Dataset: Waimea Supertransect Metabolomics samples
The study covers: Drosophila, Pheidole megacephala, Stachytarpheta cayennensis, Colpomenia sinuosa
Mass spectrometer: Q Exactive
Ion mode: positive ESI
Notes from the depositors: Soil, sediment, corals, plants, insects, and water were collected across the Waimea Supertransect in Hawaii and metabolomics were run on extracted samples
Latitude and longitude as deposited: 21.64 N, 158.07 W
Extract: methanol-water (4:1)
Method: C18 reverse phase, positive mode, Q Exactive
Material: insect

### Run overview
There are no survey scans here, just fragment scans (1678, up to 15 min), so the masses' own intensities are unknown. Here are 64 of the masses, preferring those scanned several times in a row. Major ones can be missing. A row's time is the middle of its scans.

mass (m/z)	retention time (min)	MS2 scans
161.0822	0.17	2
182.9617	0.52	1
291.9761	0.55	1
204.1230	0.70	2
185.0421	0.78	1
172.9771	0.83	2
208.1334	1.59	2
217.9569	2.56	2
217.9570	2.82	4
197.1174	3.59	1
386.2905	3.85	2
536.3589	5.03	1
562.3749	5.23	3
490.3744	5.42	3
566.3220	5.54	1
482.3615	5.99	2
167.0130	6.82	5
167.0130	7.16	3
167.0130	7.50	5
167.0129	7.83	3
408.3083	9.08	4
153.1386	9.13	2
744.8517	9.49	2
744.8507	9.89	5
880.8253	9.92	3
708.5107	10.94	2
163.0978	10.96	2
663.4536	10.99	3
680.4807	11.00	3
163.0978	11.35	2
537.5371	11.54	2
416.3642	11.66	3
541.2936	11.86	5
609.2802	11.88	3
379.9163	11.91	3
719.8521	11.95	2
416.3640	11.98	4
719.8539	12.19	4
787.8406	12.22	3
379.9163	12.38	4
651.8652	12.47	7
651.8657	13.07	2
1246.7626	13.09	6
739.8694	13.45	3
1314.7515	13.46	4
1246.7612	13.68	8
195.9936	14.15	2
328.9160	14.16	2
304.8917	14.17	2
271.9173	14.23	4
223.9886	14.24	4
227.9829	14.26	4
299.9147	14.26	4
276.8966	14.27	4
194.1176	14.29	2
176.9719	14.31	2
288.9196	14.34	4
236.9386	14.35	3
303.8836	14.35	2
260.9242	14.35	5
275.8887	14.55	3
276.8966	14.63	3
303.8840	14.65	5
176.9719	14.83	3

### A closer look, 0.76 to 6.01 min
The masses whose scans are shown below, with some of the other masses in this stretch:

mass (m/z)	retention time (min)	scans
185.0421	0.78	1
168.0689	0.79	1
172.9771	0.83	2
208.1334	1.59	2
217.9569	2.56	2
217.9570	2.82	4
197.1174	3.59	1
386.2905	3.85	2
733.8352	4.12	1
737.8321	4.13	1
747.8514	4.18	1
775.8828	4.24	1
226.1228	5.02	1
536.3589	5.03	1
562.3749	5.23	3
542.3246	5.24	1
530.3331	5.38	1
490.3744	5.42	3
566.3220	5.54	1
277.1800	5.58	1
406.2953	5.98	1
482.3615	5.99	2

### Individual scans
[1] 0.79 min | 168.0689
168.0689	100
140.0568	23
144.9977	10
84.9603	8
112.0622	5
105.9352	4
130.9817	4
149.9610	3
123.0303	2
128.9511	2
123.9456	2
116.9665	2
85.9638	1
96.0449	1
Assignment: Best ion formula, uncertain: C5H14NO3S+. Another ion of the same compound would help confirm this.

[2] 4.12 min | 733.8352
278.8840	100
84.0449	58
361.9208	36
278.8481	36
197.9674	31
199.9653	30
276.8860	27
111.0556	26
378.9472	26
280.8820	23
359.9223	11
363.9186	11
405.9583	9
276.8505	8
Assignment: Not annotated.

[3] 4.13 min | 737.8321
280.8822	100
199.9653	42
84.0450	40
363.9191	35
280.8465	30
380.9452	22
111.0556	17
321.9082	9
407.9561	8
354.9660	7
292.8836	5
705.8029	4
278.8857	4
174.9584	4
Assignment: No confident match or formula.

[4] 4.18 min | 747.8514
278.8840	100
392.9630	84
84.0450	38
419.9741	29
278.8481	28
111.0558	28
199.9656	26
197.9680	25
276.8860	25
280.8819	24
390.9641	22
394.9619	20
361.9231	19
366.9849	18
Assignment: No annotation.

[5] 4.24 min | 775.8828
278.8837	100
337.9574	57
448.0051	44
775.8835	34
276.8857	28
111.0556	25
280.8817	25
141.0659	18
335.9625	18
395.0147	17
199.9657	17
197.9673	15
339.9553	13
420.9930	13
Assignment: No confident match or formula.

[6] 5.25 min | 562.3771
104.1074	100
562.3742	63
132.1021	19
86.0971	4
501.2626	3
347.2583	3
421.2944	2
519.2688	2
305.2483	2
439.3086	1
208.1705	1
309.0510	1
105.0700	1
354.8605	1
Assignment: Tentatively LDGCC 22:6, CCC=CCC=CCC=CCC=CCC=CCC=CCCC(=O)OCC(O)COC(OCC[N+](C)(C)C)C(=O)[O-] or a related isomer (C32H51NO7, [M+H]+).

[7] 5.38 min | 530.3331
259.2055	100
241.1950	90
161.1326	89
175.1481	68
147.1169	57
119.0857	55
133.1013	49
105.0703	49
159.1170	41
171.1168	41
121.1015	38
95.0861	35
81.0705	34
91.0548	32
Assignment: C27H48NO9+; most likely C27H44O9 as [M+NH4]+. No structure assigned.

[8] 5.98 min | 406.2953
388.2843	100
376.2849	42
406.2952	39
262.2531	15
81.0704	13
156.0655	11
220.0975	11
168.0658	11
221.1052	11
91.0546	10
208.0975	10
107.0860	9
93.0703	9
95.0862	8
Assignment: Ion formula C24H40NO4+; adduct and structure open.

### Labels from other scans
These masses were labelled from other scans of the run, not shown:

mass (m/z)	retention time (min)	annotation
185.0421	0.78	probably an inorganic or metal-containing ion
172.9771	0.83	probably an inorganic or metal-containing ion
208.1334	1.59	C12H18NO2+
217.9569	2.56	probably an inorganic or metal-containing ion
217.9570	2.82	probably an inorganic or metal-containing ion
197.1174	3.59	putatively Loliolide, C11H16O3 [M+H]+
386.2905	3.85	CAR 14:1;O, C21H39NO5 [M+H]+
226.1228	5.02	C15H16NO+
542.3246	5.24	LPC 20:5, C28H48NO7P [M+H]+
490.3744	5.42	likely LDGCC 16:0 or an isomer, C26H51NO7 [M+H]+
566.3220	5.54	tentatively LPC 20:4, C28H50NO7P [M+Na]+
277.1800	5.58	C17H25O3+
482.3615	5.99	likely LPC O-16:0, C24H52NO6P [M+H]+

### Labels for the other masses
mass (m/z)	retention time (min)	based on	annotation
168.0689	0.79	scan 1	tentatively C5H14NO3S+
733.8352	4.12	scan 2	unlabelled
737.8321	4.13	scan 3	unlabelled
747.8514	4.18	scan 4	unlabelled
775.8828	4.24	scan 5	unlabelled
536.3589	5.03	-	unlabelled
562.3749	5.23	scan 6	tentatively LDGCC 22:6 or an isomer, C32H51NO7 [M+H]+
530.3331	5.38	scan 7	probably C27H44O9 [M+NH4]+
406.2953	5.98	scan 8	C24H40NO4+